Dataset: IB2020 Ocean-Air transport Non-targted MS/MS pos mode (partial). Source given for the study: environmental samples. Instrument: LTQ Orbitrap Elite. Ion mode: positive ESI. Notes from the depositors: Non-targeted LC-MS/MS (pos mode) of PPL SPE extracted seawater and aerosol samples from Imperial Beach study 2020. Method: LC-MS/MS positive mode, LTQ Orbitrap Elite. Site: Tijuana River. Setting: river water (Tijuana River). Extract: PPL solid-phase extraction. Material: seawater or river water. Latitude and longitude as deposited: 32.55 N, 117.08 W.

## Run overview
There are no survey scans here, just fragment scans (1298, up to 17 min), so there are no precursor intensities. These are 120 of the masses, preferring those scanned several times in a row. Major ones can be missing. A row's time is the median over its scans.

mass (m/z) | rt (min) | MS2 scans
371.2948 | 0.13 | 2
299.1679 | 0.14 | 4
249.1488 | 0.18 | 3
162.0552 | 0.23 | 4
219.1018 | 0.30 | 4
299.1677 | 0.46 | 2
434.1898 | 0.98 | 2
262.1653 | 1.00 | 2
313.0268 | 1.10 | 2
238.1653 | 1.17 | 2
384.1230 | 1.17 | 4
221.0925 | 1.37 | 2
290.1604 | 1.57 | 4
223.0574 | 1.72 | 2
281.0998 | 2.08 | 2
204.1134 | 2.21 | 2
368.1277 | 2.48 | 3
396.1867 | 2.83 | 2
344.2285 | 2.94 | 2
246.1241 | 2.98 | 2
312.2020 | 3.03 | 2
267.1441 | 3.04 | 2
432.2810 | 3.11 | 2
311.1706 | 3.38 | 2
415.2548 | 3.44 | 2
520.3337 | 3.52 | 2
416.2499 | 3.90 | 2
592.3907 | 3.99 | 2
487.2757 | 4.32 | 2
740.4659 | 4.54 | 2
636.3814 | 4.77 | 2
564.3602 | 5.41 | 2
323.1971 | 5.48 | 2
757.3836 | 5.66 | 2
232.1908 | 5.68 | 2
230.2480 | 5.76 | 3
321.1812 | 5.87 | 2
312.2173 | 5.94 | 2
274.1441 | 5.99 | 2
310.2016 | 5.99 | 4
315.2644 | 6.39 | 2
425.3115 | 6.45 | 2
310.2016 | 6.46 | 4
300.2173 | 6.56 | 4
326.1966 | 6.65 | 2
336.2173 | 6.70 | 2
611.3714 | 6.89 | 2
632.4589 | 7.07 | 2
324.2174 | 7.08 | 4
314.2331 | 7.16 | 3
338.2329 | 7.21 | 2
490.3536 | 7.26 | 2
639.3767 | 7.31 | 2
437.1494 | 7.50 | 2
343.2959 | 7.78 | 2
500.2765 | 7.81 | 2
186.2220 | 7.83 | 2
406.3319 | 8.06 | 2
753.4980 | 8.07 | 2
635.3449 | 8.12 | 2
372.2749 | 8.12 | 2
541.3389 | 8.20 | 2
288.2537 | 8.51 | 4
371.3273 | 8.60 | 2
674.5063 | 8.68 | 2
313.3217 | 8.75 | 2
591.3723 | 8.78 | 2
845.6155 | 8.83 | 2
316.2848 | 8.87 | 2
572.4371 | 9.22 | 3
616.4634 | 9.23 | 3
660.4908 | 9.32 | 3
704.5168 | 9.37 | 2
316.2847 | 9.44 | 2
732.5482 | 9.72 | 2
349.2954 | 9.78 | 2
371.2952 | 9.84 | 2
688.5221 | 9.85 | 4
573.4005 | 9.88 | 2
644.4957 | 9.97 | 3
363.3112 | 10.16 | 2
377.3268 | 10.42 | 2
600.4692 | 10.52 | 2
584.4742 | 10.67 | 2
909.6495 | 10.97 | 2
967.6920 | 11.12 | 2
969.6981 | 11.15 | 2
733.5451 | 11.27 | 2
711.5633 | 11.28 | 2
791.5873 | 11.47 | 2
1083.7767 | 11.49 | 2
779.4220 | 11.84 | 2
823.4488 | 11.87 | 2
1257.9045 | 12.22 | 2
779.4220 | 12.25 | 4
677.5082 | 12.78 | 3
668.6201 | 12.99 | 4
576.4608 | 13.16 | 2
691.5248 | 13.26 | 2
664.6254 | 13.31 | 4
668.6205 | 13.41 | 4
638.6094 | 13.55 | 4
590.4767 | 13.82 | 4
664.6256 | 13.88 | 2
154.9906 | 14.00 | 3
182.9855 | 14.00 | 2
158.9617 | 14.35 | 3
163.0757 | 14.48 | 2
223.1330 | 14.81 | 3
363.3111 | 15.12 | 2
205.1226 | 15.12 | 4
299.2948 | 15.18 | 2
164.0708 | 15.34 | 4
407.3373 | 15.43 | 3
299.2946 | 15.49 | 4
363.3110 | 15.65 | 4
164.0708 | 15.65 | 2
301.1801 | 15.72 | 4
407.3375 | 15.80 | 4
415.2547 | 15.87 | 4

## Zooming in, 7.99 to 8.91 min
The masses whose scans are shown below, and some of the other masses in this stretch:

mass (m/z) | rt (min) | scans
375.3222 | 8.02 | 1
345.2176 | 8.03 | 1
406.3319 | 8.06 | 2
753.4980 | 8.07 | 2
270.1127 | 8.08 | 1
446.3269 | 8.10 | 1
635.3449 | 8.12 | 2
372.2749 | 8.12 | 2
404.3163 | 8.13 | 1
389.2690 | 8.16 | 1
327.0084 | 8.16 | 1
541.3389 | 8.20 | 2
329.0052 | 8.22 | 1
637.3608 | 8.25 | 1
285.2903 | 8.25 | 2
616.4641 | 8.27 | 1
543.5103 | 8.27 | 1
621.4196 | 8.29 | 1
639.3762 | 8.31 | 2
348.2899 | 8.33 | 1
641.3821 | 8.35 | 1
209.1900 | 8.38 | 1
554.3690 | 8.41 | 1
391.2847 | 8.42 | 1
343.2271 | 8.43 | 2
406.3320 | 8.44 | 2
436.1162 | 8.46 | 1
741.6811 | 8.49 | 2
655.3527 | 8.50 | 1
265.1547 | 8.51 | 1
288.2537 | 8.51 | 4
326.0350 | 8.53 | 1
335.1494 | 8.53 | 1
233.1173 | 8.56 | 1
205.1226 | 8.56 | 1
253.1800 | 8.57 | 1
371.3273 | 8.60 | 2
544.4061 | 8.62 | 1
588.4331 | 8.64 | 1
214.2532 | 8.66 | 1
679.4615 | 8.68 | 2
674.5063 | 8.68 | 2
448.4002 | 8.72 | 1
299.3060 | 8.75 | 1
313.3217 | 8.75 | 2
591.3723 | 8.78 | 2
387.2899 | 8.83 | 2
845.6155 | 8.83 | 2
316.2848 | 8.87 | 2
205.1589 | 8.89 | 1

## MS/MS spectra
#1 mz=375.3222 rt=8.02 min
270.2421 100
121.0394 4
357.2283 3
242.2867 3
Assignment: Best ion formula, uncertain: C20H43N2O4+. (p = 0.72).
Assigned peaks: 270.2421: C16H32NO2+

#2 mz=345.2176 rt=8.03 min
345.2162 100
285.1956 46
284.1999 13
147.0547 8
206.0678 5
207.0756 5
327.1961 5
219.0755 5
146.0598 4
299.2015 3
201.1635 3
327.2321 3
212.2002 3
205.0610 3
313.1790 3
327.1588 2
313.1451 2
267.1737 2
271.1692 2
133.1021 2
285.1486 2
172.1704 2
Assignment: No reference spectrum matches. Tentative formulas, best first: C20H29N2O3+, score 0.88. Top candidate: [M+H]+ of C20H28N2O3. If C20H29N2O3+: assigned product ions: 285.1956 C18H25N2O+, 284.1999 C19H26NO+, 219.0755 C11H11N2O3+, 207.0756 C10H11N2O3+, 205.0610 C10H9N2O3+, 201.1635 C15H21+, 147.0547 C8H7N2O+, 146.0598 C9H8NO+. Neutral losses: C2H4O2 to 285.1956.

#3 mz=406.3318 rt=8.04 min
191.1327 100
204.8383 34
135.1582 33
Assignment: Best ion formula, uncertain: C25H44NO3+.

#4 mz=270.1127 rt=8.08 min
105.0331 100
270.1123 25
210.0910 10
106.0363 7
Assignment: Likely formula C16H15NO3 ([M+H]+, ion C16H16NO3+). (p = 0.78). Likely class: Organooxygen compounds.
Assigned peaks: 105.0331: C7H5O+ | 210.0910: C14H12NO+ (loss of C2H4O2) | 270.1123: C16H16NO3+ (precursor)
Structure candidates for C16H15NO3 [M+H]+, most likely first: methyl 5-benzoyl-2,3-dihydro-1H-pyrrolizine-1-carboxylate, COC(=O)C1CCn2c(C(=O)c3ccccc3)ccc21 (18%) | methyl 1-benzoyl-2,3-dihydropyrrolizine-1-carboxylate, COC(=O)C1(C(=O)c2ccccc2)CCn2cccc21 (3%) | not listed (79%)

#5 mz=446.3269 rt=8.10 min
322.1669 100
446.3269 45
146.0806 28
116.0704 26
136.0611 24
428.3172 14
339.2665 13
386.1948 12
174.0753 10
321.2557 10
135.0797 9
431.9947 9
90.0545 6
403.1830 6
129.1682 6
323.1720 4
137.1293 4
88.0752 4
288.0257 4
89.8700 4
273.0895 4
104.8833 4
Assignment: Best ion formula, uncertain: C27H44NO4+.

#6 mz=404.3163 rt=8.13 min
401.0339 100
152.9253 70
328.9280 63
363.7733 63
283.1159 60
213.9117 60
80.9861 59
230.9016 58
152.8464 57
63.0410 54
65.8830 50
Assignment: Best ion formula, uncertain: C25H42NO3+.

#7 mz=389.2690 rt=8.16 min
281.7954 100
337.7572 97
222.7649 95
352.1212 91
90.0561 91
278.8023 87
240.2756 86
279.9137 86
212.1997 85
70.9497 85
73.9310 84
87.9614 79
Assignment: The ion is C24H37O4+. This scan alone may not settle the call.

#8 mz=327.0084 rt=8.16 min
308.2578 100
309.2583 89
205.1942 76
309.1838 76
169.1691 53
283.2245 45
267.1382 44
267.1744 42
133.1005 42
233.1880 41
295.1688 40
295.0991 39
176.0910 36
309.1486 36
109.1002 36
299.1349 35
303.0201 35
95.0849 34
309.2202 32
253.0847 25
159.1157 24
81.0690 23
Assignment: Best ion formula, uncertain: C9H19Cl3O4P+. This scan alone may not settle the call.

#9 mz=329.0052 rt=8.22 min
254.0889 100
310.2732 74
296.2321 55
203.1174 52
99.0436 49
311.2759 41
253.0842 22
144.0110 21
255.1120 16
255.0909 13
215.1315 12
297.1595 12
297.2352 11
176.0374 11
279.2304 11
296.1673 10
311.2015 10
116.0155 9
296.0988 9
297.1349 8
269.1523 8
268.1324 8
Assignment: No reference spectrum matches. No confident formula. Small ions: 99.0436 C5H7O2+.

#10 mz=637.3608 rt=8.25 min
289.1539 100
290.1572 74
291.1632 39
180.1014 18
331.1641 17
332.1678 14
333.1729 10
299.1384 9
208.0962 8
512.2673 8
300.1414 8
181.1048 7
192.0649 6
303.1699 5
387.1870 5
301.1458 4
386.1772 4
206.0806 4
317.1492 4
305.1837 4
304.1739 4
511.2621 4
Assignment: Best ion formula, uncertain: C35H49N4O7+. (p = 0.72).
Assigned peaks: 180.1014: C10H14NO2+ | 192.0649: C10H10NO3+ | 206.0806: C11H12NO3+ | 208.0962: C11H14NO3+ | 289.1539: C16H21N2O3+ | 299.1384: C17H19N2O3+ | 303.1699: C17H23N2O3+ | 331.1641: C18H23N2O4+ | 332.1678: C13H24N4O6+• | 387.1870: C16H27N4O7+

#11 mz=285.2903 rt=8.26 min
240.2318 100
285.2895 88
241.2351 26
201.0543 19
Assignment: Likely formula C17H36N2O ([M+H]+, ion C17H37N2O+). (p = 0.84).
Assigned peaks: 240.2318: C15H30NO+ (loss of C2H7N) | 285.2895: C17H37N2O+ (precursor)
Structure candidates for C17H36N2O [M+H]+, most likely first: N-[2-(dimethylamino)ethyl]tridecanamide, CCCCCCCCCCCCC(=O)NCCN(C)C (37%) | N-[3-(Dimethylamino)propyl]dodecanamide, CCCCCCCCCCCC(=O)NCCCN(C)C (16%) | N-[3-(ethylamino)propyl]dodecanamide, CCCCCCCCCCCC(=O)NCCCNCC (7%) | not listed (40%)

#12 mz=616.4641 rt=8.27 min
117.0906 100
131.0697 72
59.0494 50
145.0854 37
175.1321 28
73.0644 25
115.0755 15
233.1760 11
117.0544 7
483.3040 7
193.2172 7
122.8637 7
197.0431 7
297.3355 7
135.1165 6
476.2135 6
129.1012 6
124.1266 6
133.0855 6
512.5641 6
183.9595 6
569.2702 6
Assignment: Tentatively PPG (10), CC(O)COC(C)COC(C)COC(C)COC(C)COC(C)COC(C)COC(C)COC(C)COC(C)CO (C30H62O11, [M+NH4]+). (p = 0.52). Likely class: Organooxygen compounds.
Assigned peaks: 59.0494: C3H7O+ | 73.0644: C4H9O+ | 115.0755: C6H11O2+ | 117.0544: C5H9O3+ | 117.0906: C6H13O2+ | 131.0697: C6H11O3+ | 133.0855: C6H13O3+ | 135.1165: C10H15+ | 145.0854: C7H13O3+ | 175.1321: C9H19O3+ | 197.0431: C9H9O5+ | 233.1760: C15H23NO+•
Structure candidates for C30H62O11 [M+NH4]+, most likely first: PPG (10), CC(O)COC(C)COC(C)COC(C)COC(C)COC(C)COC(C)COC(C)COC(C)COC(C)CO (52%) | not listed (48%)

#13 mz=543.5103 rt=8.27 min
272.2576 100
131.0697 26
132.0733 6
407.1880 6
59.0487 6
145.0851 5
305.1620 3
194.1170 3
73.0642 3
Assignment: Best ion formula, uncertain: C32H67N2O4+. (p = 0.85).
Assigned peaks: 59.0487: C3H7O+ | 131.0697: C6H11O3+ | 145.0851: C7H13O3+ | 272.2576: C16H34NO2+

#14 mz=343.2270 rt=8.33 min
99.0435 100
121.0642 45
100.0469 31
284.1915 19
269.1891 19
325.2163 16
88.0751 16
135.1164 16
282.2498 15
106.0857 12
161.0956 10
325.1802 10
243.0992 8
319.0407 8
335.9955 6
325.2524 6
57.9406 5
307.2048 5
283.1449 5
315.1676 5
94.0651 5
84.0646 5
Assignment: Best ion formula, uncertain: C22H31O3+. (p = 0.80). Likely class: Steroids and steroid derivatives.
Assigned peaks: 99.0435: C5H7O2+ | 121.0642: C8H9O+ | 135.1164: C10H15+ | 161.0956: C11H13O+ | 269.1891: C19H25O+ (loss of C3H6O2) | 307.2048: C22H27O+ (loss of 2 H2O)

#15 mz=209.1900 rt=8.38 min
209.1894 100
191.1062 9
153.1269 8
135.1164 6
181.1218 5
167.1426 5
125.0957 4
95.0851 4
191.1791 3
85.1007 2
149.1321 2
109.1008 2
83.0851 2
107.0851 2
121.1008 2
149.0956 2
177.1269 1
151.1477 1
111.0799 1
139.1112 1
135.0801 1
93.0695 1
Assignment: The ion is C14H25O+. (p = 1.00).
Assigned peaks: 83.0851: C6H11+ | 85.1007: C6H13+ | 93.0695: C7H9+ | 95.0851: C7H11+ | 107.0851: C8H11+ | 109.1008: C8H13+ | 111.0799: C7H11O+ (loss of C7H14) | 121.1008: C9H13+ (loss of C5H12O) | 125.0957: C8H13O+ (loss of C6H12) | 135.1164: C10H15+ (loss of C4H10O) | 139.1112: C9H15O+ (loss of C5H10) | 149.1321: C11H17+ (loss of C3H8O) | 151.1477: C11H19+ (loss of C3H6O) | 153.1269: C10H17O+ (loss of C4H8) | 167.1426: C11H19O+ (loss of C3H6) | 191.1791: C14H23+ (loss of H2O) | 209.1894: C14H25O+ (precursor)

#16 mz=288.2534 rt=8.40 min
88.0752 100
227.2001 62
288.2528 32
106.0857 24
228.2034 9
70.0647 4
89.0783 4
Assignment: [M+H]+ of C16H33NO3; a weak lead is Lauryl diethanolamide, CCCCCCCCCCCC(=O)N(CCO)CCO or something close to it. (p = 0.61). Likely class: Fatty Acyls.
Assigned peaks: 70.0647: C4H8N+ | 88.0752: C4H10NO+ | 106.0857: C4H12NO2+ | 227.2001: C14H27O2+ (loss of C2H7NO) | 288.2528: C16H34NO3+ (precursor)

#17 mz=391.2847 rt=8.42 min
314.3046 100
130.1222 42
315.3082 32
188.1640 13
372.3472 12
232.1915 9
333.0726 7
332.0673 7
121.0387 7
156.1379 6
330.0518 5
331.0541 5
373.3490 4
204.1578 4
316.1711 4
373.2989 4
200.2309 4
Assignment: Best ion formula, uncertain: C24H39O4+. This scan alone may not settle the call.

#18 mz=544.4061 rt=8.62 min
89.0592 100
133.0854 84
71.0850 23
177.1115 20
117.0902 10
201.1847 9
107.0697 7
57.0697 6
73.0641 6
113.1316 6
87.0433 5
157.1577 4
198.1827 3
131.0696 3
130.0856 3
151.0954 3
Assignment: Tentatively CCCCCCCCOCCOCCOCCOCCOCCOCCOCCOCCOCCO (C26H54O10, [M+NH4]+). (p = 0.56). Likely class: Organooxygen compounds.
Assigned peaks: 57.0697: C4H9+ | 71.0850: C5H11+ | 73.0641: C4H9O+ | 87.0433: C4H7O2+ | 89.0592: C4H9O2+ | 107.0697: C4H11O3+ | 113.1316: C8H17+ | 117.0902: C6H13O2+ | 133.0854: C6H13O3+ | 177.1115: C8H17O4+ | 201.1847: C12H25O2+
Structure candidates for C26H54O10 [M+NH4]+, most likely first: CCCCCCCCOCCOCCOCCOCCOCCOCCOCCOCCOCCO (56%) | CCCCC(CC)COCCOCCOCCOCCOCCOCCOCCOCCOCCO (7%) | not listed (37%)

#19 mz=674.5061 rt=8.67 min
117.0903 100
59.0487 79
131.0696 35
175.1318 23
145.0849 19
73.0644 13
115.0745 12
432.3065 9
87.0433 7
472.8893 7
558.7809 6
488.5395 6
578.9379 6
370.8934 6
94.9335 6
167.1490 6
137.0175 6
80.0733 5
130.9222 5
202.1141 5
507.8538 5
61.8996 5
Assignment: Likely PPG (11), CC(O)COC(C)COC(C)COC(C)COC(C)COC(C)COC(C)COC(C)COC(C)COC(C)COC(C)CO (C33H68O12, [M+NH4]+). This scan alone may not settle the call. (p = 0.72).
Assigned peaks: 59.0487: C3H7O+ | 73.0644: C4H9O+ | 87.0433: C4H7O2+ | 115.0745: C6H11O2+ | 117.0903: C6H13O2+ | 131.0696: C6H11O3+ | 145.0849: C7H13O3+ | 175.1318: C9H19O3+
Structure candidates for C33H68O12 [M+NH4]+, most likely first: PPG (11), CC(O)COC(C)COC(C)COC(C)COC(C)COC(C)COC(C)COC(C)COC(C)COC(C)COC(C)CO (72%) | not listed (28%)

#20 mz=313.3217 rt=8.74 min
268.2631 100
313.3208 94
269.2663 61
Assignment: [M+H]+ of C19H40N2O; probably N-[3-(dimethylamino)propyl]tetradecanamide, CCCCCCCCCCCCCC(=O)NCCCN(C)C or a near isomer. (p = 0.81). Likely class: Fatty Acyls.
Assigned peaks: 268.2631: C17H34NO+ (loss of C2H7N) | 313.3208: C19H41N2O+ (precursor)

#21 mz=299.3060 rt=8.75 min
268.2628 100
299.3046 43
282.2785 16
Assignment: [M+H]+ of C18H38N2O; a weak lead is N-[3-(methylamino)propyl]tetradecanamide, CCCCCCCCCCCCCC(=O)NCCCNC or something close to it. (p = 0.66).
Assigned peaks: 268.2628: C17H34NO+ (loss of CH5N) | 282.2785: C18H36NO+ (loss of NH3) | 299.3046: C18H39N2O+ (precursor)

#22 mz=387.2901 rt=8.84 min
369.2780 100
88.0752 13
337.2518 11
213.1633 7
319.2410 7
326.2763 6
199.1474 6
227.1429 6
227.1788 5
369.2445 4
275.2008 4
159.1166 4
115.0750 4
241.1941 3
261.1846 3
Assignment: [M+H-2H2O]+ of C25H42O5; probably Cholic Acid, Methyl Ester, COC(=O)CCC(C)C1CCC2C3C(O)CC4CC(O)CCC4(C)C3CC(O)C12C or a near isomer. (p = 0.82).
Assigned peaks: 159.1166: C12H15+ | 199.1474: C15H19+ | 213.1633: C16H21+ | 227.1429: C16H19O+ | 227.1788: C17H23+ | 319.2410: C24H31+ | 337.2518: C24H33O+ | 369.2780: C25H37O2+ (loss of H2O)
Structure candidates for C25H42O5 [M+H-2H2O]+, most likely first: Cholic Acid, Methyl Ester, COC(=O)CCC(C)C1CCC2C3C(O)CC4CC(O)CCC4(C)C3CC(O)C12C (36%) | not listed (64%)

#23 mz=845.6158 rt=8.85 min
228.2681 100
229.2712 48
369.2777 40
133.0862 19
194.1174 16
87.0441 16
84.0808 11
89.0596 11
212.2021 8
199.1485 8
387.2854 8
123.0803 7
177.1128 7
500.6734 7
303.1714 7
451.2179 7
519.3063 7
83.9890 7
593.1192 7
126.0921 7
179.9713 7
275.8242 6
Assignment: Comes out with scan 22, and the two masses fit one molecule, C25H42O5, as [M+H-2H2O]+ there and [2M+H]+ here. From this scan alone: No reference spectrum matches. No confident formula. Small ions: 123.0803 C8H11O+, 89.0596 C4H9O2+, 87.0441 C4H7O2+, 84.0808 C5H10N+.

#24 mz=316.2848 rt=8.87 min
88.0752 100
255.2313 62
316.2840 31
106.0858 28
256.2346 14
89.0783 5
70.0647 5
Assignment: Likely formula C18H37NO3 ([M+H]+, ion C18H38NO3+). (p = 0.97). Likely class: Fatty Acyls.
Assigned peaks: 70.0647: C4H8N+ | 88.0752: C4H10NO+ | 106.0858: C4H12NO2+ | 255.2313: C16H31O2+ (loss of C2H7NO) | 316.2840: C18H38NO3+ (precursor)

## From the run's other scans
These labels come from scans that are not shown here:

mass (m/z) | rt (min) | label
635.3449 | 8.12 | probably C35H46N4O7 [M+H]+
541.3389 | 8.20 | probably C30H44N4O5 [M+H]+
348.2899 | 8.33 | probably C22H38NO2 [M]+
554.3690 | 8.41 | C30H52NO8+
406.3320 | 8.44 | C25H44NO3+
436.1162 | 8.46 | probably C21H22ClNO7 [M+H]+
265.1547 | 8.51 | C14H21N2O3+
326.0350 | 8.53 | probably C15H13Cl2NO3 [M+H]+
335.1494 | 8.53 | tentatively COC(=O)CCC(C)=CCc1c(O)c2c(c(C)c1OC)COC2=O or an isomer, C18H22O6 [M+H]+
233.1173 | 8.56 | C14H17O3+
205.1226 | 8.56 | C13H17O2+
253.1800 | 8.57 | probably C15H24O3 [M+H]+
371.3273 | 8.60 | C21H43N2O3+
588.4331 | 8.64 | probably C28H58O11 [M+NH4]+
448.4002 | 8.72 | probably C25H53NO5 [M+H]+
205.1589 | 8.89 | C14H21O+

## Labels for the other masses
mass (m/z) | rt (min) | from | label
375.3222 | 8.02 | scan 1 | tentatively C20H43N2O4+
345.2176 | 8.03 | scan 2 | unknown
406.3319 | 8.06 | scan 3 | tentatively C25H44NO3+
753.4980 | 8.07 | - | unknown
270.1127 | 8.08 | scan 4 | probably C16H15NO3 [M+H]+
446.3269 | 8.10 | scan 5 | tentatively C27H44NO4+
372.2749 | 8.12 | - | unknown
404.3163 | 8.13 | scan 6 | tentatively C25H42NO3+
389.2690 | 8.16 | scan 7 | probably C24H37O4+
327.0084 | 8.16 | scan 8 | tentatively C9H19Cl3O4P+
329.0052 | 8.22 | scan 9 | unknown
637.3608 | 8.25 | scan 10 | tentatively C35H49N4O7+
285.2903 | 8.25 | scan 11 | probably C17H36N2O [M+H]+
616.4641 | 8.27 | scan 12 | tentatively PPG (10), C30H62O11 [M+NH4]+, usually a lab contaminant
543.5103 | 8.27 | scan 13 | tentatively C32H67N2O4+
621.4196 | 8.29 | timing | probably [M+Na]+ of the molecule that gives 616.4641 (tentatively PPG (10)), usually a lab contaminant
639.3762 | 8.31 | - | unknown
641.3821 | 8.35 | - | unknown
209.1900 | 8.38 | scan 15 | C14H25O+
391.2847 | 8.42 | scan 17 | tentatively C24H39O4+
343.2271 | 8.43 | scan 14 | tentatively C22H31O3+
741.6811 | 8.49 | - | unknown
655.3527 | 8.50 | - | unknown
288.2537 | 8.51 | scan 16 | tentatively Lauryl diethanolamide or an isomer, C16H33NO3 [M+H]+, usually a lab contaminant
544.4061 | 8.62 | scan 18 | tentatively CCCCCCCCOCCOCCOCCOCCOCCOCCOCCOCCOCCO, C26H54O10 [M+NH4]+, usually a lab contaminant
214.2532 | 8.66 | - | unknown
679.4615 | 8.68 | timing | probably [M+Na]+ of the molecule that gives 674.5063 (likely PPG (11)), usually a lab contaminant
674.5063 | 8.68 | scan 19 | likely PPG (11), C33H68O12 [M+NH4]+, usually a lab contaminant
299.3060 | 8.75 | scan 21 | tentatively N-[3-(methylamino)propyl]tetradecanamide or an isomer, C18H38N2O [M+H]+, usually a lab contaminant
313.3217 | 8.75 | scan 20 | likely N-[3-(dimethylamino)propyl]tetradecanamide or an isomer, C19H40N2O [M+H]+, usually a lab contaminant
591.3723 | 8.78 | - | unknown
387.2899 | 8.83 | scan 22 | likely Cholic Acid, Methyl Ester or an isomer, C25H42O5 [M+H-2H2O]+
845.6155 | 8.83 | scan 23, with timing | probably [2M+H]+ of the molecule that gives 387.2899 (likely Cholic Acid, Methyl Ester or an isomer)
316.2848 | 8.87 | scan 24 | probably C18H37NO3 [M+H]+

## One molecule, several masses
- At 8.27 min, 2 masses probably come from one molecule, tentatively PPG (10) (C30H62O11), usually a lab contaminant: 616.4641 [M+NH4]+ and 621.4196 [M+Na]+.
- At 8.68 min, 2 masses probably come from one molecule, likely PPG (11) (C33H68O12), usually a lab contaminant: 674.5063 [M+NH4]+ and 679.4615 [M+Na]+.
- At 8.83 min, 2 masses probably come from one molecule, likely Cholic Acid, Methyl Ester or an isomer (C25H42O5): 387.2899 [M+H-2H2O]+ and 845.6155 [2M+H]+.